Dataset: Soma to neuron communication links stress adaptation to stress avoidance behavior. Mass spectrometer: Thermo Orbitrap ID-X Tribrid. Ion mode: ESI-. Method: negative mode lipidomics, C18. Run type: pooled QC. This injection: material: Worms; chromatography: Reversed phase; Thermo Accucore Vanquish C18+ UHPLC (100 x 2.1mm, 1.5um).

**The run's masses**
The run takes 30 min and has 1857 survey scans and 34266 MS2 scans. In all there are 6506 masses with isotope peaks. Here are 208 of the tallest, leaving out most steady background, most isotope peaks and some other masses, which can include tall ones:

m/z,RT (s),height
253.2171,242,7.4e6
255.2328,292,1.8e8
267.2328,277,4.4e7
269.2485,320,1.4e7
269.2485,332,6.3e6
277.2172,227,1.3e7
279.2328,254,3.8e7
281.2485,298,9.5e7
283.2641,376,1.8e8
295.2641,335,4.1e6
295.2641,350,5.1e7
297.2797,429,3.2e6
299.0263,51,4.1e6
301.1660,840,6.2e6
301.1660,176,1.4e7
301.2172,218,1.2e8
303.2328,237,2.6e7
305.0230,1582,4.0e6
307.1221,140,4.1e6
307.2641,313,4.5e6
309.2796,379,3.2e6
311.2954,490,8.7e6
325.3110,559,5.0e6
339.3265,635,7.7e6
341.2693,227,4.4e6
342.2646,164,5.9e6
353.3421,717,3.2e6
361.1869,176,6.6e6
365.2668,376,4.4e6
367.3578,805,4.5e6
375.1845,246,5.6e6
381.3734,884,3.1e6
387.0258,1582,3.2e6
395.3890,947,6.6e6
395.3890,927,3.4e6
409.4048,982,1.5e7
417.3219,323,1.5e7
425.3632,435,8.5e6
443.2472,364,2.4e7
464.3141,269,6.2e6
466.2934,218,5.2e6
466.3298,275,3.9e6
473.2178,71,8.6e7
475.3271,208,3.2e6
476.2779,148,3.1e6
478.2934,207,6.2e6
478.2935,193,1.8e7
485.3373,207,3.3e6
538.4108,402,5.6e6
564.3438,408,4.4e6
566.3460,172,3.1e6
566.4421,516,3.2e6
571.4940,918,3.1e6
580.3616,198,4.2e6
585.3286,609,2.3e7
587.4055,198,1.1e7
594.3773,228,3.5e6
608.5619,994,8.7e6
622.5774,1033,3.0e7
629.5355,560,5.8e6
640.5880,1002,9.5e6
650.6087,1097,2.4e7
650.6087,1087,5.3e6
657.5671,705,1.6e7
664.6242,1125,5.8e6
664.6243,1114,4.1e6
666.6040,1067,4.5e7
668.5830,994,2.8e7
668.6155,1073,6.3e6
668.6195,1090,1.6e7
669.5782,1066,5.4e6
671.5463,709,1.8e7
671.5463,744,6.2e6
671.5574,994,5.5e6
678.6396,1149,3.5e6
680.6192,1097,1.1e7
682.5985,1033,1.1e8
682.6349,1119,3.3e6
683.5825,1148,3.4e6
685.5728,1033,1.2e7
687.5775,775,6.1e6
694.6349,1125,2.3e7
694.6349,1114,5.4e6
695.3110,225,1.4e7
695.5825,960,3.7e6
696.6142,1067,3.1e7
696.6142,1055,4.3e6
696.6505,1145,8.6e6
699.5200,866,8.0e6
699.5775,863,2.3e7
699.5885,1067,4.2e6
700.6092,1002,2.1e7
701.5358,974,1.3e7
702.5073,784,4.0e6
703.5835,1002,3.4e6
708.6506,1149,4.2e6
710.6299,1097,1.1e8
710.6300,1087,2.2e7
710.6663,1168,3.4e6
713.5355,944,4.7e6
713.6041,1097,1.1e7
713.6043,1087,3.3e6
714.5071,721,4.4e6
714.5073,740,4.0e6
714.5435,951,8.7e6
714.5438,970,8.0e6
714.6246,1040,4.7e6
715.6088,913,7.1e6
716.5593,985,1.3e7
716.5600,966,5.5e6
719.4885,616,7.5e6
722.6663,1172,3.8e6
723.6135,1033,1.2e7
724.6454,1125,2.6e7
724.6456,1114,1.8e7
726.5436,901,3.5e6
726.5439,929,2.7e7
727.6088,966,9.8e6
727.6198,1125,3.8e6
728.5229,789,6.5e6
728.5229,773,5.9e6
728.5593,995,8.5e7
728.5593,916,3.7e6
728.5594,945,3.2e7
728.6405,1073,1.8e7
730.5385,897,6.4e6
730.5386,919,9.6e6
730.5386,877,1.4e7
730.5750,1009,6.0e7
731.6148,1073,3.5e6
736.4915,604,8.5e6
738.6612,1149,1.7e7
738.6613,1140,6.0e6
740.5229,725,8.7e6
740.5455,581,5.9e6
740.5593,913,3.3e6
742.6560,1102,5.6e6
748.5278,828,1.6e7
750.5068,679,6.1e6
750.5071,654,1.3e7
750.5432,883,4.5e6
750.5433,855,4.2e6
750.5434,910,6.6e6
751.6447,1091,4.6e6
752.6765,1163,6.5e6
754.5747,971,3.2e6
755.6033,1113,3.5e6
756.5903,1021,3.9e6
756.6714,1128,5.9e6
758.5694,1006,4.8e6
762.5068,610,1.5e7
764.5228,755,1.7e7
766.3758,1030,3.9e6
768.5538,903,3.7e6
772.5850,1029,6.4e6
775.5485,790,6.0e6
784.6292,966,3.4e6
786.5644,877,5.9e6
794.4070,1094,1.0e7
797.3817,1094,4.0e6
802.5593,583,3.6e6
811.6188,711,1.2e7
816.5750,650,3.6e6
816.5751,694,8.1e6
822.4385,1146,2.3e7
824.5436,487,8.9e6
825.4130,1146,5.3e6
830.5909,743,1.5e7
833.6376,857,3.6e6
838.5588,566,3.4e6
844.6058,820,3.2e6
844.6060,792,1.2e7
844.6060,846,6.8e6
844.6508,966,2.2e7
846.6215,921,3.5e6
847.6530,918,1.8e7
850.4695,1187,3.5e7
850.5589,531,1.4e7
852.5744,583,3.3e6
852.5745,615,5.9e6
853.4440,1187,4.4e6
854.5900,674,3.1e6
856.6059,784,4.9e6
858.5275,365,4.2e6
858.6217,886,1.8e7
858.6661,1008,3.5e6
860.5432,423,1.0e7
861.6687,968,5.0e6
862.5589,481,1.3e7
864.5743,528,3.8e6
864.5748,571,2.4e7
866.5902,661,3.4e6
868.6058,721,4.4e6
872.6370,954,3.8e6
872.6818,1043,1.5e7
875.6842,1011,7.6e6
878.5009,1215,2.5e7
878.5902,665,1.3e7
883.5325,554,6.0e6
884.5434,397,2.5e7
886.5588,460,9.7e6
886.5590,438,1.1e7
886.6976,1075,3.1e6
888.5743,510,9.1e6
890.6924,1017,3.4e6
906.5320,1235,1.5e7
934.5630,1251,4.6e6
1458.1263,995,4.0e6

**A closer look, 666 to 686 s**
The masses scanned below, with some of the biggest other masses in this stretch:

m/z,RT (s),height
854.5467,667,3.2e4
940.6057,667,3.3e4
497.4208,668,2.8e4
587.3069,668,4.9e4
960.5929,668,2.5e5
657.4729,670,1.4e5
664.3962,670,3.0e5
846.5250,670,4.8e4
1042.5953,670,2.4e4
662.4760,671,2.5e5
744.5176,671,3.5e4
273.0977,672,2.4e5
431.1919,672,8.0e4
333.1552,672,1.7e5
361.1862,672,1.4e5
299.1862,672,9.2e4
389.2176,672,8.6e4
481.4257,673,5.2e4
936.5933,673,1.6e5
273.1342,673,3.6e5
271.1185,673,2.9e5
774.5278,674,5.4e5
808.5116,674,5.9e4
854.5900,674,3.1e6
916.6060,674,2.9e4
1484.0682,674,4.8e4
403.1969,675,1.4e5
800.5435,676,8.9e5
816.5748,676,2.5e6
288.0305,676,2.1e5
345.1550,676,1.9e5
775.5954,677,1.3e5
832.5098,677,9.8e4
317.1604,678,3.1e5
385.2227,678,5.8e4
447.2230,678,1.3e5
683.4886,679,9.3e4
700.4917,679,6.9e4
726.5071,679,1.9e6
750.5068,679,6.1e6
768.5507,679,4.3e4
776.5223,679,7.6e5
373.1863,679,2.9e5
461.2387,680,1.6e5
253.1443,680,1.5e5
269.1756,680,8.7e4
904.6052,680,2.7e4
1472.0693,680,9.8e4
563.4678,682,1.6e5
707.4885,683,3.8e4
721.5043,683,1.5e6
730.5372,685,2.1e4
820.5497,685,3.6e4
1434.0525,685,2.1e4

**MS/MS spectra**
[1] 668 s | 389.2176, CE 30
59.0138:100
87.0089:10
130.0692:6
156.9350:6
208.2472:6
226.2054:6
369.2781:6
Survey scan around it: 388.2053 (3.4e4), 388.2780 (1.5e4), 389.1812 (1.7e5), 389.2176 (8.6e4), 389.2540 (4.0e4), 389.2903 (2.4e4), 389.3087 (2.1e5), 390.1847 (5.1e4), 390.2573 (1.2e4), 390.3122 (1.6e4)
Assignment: Ion formula C19H33O8-; adduct and structure open.
Fragment ions:
- 87.0089 = C3H3O3-
- 59.0138 = C2H3O2-

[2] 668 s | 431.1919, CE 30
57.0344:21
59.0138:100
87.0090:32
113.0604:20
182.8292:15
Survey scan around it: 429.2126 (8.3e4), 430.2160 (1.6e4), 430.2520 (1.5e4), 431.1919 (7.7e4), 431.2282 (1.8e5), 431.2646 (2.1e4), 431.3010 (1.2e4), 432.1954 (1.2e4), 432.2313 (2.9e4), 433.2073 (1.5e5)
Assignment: Ion formula C20H31O10-; adduct and structure open.
Fragment ions:
- 113.0604 = C6H9O2-
- 87.0090 = C3H3O3-
- 59.0138 = C2H3O2-
- 57.0344 = C3H5O-

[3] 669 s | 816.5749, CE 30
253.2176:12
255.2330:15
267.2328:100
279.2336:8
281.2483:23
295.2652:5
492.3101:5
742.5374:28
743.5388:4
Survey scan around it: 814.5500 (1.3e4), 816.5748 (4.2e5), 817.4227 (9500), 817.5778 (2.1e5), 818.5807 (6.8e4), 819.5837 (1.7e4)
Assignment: [M+CH3COO]- of PC 17:1_17:1, C42H80NO8P (rule-based lipid annotation).
Fragment ions:
- 742.5374 = C41H77NO8P- loss of C3H6O2
- 492.3101 = C24H47NO7P-
- 281.2483 = C18H33O2-
- 279.2336 = C18H31O2-
- 267.2328 = C17H31O2-
- 255.2330 = C16H31O2-
- 253.2176 = C16H29O2-

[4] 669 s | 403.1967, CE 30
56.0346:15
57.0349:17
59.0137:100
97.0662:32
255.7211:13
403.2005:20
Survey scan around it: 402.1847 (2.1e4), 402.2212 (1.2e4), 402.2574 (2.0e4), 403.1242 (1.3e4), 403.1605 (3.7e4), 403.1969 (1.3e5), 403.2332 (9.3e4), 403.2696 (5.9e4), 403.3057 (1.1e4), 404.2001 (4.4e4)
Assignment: Ion formula C19H31O9-; adduct and structure open.
Fragment ions:
- 403.2005 = C19H31O9- precursor
- 97.0662 = C6H9O-
- 59.0137 = C2H3O2-
- 57.0349 = C3H5O-

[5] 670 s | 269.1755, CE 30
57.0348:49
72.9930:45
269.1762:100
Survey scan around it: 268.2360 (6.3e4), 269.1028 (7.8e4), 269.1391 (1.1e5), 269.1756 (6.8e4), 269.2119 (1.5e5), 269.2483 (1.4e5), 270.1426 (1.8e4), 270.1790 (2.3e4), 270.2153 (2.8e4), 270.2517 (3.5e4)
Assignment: Ion formula C15H25O4-; adduct and structure open.
Fragment ions:
- 269.1762 = C15H25O4- precursor
- 72.9930 = C2HO3-
- 57.0348 = C3H5O-

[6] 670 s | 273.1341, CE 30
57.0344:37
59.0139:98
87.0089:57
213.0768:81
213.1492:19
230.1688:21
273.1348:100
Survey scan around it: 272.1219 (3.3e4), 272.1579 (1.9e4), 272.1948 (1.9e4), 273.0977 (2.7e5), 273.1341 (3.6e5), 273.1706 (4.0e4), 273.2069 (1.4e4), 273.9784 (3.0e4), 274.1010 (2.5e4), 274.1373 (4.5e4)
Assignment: Ion formula C13H21O6-; adduct and structure open.
Fragment ions:
- 273.1348 = C13H21O6- precursor
- 213.0768 = C10H13O5- loss of C3H8O
- 87.0089 = C3H3O3-
- 59.0139 = C2H3O2-
- 57.0344 = C3H5O-

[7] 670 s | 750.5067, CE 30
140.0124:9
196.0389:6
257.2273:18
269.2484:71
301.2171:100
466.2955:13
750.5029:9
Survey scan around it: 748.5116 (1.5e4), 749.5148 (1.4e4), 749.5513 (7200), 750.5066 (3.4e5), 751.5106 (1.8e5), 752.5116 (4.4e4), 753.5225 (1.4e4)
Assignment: Fragments are those of a phosphatidylethanolamine. Mass fits PE 17:0_20:5, C42H74NO8P, as [M-H]-.
Fragment ions:
- 750.5029 = C42H73NO8P- precursor
- 301.2171 = C20H29O2-
- 269.2484 = C17H33O2-
- 257.2273 = C19H29-
- 196.0389 = C5H11NO5P-
- 140.0124 = C2H7NO4P-

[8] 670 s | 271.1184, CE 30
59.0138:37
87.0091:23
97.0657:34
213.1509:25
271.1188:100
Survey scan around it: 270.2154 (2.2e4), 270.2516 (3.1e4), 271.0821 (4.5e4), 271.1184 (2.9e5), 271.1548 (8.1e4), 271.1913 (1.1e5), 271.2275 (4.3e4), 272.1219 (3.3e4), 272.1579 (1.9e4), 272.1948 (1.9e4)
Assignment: Ion formula C13H19O6-; adduct and structure open.
Fragment ions:
- 271.1188 = C13H19O6- precursor
- 97.0657 = C6H9O-
- 87.0091 = C3H3O3-
- 59.0138 = C2H3O2-

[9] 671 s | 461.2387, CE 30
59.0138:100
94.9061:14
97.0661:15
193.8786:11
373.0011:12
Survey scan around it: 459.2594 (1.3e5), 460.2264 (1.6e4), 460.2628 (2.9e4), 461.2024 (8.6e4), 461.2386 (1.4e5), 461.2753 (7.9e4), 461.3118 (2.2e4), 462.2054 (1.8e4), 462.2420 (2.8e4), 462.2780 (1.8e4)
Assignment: Ion formula C22H37O10-; adduct and structure open.
Fragment ions:
- 97.0661 = C6H9O-
- 59.0138 = C2H3O2-

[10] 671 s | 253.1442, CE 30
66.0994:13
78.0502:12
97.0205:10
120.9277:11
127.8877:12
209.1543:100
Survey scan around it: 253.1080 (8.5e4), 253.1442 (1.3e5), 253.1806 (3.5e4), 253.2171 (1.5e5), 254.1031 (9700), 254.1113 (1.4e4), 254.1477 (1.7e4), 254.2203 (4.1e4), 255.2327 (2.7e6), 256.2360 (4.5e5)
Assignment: Likely formula C14H22O4 ([M-H]-, ion C14H21O4-).
Ranked candidates for C14H22O4 [M-H]-:
- C=C1C(=O)OC(CCCCCCCC)C1C(=O)O: 0.26
- 4-methyl-2-octyl-5-oxo-2H-furan-3-carboxylic acid, CCCCCCCCC1OC(=O)C(C)=C1C(=O)O: 0.03
- other: 0.71
Fragment ions:
- 209.1543 = C13H21O2- loss of CO2

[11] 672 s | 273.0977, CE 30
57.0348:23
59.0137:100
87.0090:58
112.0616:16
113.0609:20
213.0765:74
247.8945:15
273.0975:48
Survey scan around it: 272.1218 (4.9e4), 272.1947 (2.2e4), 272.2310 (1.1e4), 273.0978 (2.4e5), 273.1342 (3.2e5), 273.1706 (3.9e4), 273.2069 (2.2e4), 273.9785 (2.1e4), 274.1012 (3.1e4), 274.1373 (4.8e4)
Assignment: Ion formula C12H17O7-; adduct and structure open.
Fragment ions:
- 273.0975 = C12H17O7- precursor
- 213.0765 = C10H13O5- loss of C2H4O2
- 113.0609 = C6H9O2-
- 87.0090 = C3H3O3-
- 59.0137 = C2H3O2-
- 57.0348 = C3H5O-

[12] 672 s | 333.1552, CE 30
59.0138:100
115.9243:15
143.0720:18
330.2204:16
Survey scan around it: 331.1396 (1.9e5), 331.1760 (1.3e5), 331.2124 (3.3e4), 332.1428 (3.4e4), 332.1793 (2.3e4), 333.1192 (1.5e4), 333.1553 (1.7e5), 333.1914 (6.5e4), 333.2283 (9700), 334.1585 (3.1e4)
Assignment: Tentative composition C15H25O8-.
Fragment ions:
- 143.0720 = C7H11O3-
- 59.0138 = C2H3O2-

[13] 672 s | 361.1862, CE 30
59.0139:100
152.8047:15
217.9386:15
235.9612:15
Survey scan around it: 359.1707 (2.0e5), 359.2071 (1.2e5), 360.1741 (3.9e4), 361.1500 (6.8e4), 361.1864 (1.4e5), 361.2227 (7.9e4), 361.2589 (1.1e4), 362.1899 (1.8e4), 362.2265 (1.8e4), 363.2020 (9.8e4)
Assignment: Ion formula C17H29O8-; adduct and structure open.
Fragment ions:
- 59.0139 = C2H3O2-

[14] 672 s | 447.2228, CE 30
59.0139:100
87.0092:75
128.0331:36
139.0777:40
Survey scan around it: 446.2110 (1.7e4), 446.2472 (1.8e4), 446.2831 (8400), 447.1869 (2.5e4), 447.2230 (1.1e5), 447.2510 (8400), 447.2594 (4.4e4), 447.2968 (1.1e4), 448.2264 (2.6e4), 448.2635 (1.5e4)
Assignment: Ion formula C21H35O10-; adduct and structure open.
Fragment ions:
- 87.0092 = C3H3O3-
- 59.0139 = C2H3O2-

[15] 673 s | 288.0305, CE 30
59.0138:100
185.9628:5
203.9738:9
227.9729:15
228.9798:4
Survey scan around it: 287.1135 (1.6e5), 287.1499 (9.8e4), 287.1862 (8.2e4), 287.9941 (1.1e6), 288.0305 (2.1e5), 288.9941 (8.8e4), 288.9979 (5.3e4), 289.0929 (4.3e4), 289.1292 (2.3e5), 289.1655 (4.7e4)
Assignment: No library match. Candidate ion formulas, none certain: C11H12Cl2N3O2-, score 0.29. The spectrum may be mixed.

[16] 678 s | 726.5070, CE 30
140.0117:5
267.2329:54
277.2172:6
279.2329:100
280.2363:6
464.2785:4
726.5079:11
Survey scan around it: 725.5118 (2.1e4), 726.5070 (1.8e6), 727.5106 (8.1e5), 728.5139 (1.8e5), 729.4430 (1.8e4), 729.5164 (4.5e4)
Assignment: The fragments point to phosphatidylethanolamine: PE 17:1_18:2, C40H74NO8P, [M-H]-.
Fragment ions:
- 726.5079 = C40H73NO8P- precursor
- 464.2785 = C22H43NO7P-
- 279.2329 = C18H31O2-
- 277.2172 = C18H29O2-
- 267.2329 = C17H31O2-
- 140.0117 = C2H7NO4P-

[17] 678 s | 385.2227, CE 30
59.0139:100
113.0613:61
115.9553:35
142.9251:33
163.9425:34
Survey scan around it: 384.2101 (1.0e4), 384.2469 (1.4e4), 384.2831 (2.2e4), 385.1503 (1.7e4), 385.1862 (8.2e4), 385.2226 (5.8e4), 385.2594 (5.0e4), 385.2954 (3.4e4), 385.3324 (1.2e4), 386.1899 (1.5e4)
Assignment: Ion formula C20H33O7-; adduct and structure open.
Fragment ions:
- 113.0613 = C6H9O2-
- 59.0139 = C2H3O2-

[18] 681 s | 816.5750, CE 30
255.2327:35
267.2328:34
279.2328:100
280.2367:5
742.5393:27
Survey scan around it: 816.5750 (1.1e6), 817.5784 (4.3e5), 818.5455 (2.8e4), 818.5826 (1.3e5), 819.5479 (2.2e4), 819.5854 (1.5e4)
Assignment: Fragments are those of a phosphatidylcholine. Mass fits PC 34:2, C42H80NO8P, as [M+CH3COO]-.
Fragment ions:
- 742.5393 = C41H77NO8P- loss of C3H6O2
- 279.2328 = C18H31O2-
- 267.2328 = C17H31O2-
- 255.2327 = C16H31O2-

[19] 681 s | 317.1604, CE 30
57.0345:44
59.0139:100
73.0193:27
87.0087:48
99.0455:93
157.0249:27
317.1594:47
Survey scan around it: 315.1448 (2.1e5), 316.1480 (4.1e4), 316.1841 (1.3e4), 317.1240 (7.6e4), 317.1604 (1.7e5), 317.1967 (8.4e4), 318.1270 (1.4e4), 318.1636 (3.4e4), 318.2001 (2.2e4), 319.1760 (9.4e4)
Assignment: Ion formula C15H25O7-; adduct and structure open.
Fragment ions:
- 317.1594 = C15H25O7- precursor
- 99.0455 = C5H7O2-
- 87.0087 = C3H3O3-
- 59.0139 = C2H3O2-
- 57.0345 = C3H5O-

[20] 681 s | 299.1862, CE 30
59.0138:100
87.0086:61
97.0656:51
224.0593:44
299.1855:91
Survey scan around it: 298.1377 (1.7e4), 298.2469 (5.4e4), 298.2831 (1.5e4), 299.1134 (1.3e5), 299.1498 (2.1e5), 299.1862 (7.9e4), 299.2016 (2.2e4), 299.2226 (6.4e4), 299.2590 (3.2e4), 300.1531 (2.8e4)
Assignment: Ion formula C16H27O5-; adduct and structure open.
Fragment ions:
- 299.1855 = C16H27O5- precursor
- 97.0656 = C6H9O-
- 87.0086 = C3H3O3-
- 59.0138 = C2H3O2-

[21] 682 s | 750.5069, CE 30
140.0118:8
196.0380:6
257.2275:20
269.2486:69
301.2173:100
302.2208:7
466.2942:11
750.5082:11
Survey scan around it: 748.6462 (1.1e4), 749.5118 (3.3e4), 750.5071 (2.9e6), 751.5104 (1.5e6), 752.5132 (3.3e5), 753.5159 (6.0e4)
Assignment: The fragments point to phosphatidylethanolamine: PE 17:0_20:5, C42H74NO8P, [M-H]-.
Fragment ions:
- 750.5082 = C42H73NO8P- precursor
- 466.2942 = C22H45NO7P-
- 301.2173 = C20H29O2-
- 269.2486 = C17H33O2-
- 257.2275 = C19H29-
- 196.0380 = C5H11NO5P-
- 140.0118 = C2H7NO4P-

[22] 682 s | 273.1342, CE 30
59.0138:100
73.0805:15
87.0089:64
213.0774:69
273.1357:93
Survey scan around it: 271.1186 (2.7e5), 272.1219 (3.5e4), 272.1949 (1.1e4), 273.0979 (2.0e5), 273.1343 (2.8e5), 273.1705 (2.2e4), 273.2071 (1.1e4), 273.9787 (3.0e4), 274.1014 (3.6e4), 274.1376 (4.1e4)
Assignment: Ion formula C13H21O6-; adduct and structure open.
Fragment ions:
- 273.1357 = C13H21O6- precursor
- 213.0774 = C10H13O5- loss of C3H8O
- 87.0089 = C3H3O3-
- 59.0138 = C2H3O2-

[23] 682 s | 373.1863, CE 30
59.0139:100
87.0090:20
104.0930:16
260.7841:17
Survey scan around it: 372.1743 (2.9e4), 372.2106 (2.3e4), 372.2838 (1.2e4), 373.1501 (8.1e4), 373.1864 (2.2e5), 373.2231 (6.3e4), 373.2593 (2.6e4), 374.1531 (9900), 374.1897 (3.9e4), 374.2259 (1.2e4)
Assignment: Ion formula C18H29O8-; adduct and structure open.
Fragment ions:
- 87.0090 = C3H3O3-
- 59.0139 = C2H3O2-

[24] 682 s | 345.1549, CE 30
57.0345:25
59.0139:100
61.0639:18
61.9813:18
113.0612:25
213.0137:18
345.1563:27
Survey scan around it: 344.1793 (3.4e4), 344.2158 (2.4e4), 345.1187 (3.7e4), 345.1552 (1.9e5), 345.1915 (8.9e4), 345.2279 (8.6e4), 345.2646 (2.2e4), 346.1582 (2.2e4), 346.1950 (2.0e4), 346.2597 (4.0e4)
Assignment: Ion formula C16H25O8-; adduct and structure open.
Fragment ions:
- 345.1563 = C16H25O8- precursor
- 113.0612 = C6H9O2-
- 59.0139 = C2H3O2-
- 57.0345 = C3H5O-

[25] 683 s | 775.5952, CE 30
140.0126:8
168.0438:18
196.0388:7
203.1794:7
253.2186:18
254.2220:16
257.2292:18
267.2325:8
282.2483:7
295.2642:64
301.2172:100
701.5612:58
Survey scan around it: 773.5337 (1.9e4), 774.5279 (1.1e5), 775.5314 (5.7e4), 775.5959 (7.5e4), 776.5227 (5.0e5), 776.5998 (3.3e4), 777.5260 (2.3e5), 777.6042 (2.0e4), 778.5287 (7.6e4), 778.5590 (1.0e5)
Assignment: [M+CH3COO]- of SM 35:1;O2, C40H81N2O6P.
Fragment ions:
- 701.5612 = C39H78N2O6P- loss of C3H6O2
- 301.2172 = C20H29O2-
- 295.2642 = C19H35O2-
- 267.2325 = C17H31O2-
- 196.0388 = C5H11NO5P-
- 168.0438 = C4H11NO4P-
- 140.0126 = C2H7NO4P-

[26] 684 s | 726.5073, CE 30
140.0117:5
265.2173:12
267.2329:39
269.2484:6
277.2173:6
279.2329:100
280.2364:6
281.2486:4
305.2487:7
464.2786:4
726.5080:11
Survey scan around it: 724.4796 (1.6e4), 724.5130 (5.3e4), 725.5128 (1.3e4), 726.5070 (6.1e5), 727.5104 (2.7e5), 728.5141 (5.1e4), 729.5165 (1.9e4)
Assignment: [M-H]- of PE 17:1_18:2, C40H74NO8P (rule-based lipid annotation).
Fragment ions:
- 726.5080 = C40H73NO8P- precursor
- 464.2786 = C22H43NO7P-
- 305.2487 = C20H33O2-
- 281.2486 = C18H33O2-
- 279.2329 = C18H31O2-
- 277.2173 = C18H29O2-
- 269.2484 = C17H33O2-
- 267.2329 = C17H31O2-
- 265.2173 = C17H29O2-
- 140.0117 = C2H7NO4P-

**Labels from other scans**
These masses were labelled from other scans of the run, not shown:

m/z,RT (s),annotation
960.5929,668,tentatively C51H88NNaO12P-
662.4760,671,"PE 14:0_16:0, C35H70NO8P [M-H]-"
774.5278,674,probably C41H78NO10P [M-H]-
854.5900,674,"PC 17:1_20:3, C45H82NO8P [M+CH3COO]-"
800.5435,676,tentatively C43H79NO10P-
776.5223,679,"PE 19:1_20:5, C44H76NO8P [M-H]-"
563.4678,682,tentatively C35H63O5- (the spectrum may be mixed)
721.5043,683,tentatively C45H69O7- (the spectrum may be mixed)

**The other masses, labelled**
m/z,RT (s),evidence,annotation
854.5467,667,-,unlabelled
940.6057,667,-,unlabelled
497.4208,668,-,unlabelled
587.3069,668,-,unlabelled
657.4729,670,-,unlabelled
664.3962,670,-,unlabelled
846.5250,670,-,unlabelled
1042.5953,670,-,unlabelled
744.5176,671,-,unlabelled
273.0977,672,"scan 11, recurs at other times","C12H17O7- (perhaps background, or a peak's tail)"
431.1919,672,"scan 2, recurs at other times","C20H31O10- (perhaps background, or a peak's tail)"
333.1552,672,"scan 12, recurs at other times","tentatively C15H25O8- (perhaps background, or a peak's tail)"
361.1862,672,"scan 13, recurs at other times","C17H29O8- (perhaps background, or a peak's tail)"
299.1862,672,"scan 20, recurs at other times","C16H27O5- (perhaps background, or a peak's tail)"
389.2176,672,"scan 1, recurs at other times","C19H33O8- (perhaps background, or a peak's tail)"
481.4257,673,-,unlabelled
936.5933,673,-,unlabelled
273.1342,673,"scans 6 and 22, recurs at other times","C13H21O6- (perhaps background, or a peak's tail)"
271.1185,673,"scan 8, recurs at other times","C13H19O6- (perhaps background, or a peak's tail)"
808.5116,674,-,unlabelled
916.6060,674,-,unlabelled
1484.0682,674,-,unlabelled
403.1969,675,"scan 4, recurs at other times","C19H31O9- (perhaps background, or a peak's tail)"
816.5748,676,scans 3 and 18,"PC 17:1_17:1, C42H80NO8P [M+CH3COO]-"
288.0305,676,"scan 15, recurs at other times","unlabelled (perhaps background, or a peak's tail)"
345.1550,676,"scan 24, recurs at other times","C16H25O8- (perhaps background, or a peak's tail)"
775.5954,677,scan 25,"SM 35:1;O2, C40H81N2O6P [M+CH3COO]-"
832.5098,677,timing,probably [M-H+CH3COONa]- of the molecule that gives 750.5068 (PE 17:0_20:5)
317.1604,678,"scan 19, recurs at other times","C15H25O7- (perhaps background, or a peak's tail)"
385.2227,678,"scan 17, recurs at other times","C20H33O7- (perhaps background, or a peak's tail)"
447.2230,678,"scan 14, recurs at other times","C21H35O10- (perhaps background, or a peak's tail)"
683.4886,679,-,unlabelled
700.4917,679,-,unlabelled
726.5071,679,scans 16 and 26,"PE 17:1_18:2, C40H74NO8P [M-H]-"
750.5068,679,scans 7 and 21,"PE 17:0_20:5, C42H74NO8P [M-H]-"
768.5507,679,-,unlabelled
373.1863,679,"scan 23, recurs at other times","C18H29O8- (perhaps background, or a peak's tail)"
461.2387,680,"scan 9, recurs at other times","C22H37O10- (perhaps background, or a peak's tail)"
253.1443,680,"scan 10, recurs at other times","probably C14H22O4 [M-H]- (perhaps background, or a peak's tail)"
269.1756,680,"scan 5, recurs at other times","C15H25O4- (perhaps background, or a peak's tail)"
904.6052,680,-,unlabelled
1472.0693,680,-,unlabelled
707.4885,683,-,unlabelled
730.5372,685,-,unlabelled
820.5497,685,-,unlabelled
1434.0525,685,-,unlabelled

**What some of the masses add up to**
- At 679 s, 2 masses probably come from one molecule, PE 17:0_20:5 (C42H74NO8P): 750.5068 [M-H]- and 832.5098 [M-H+CH3COONa]-.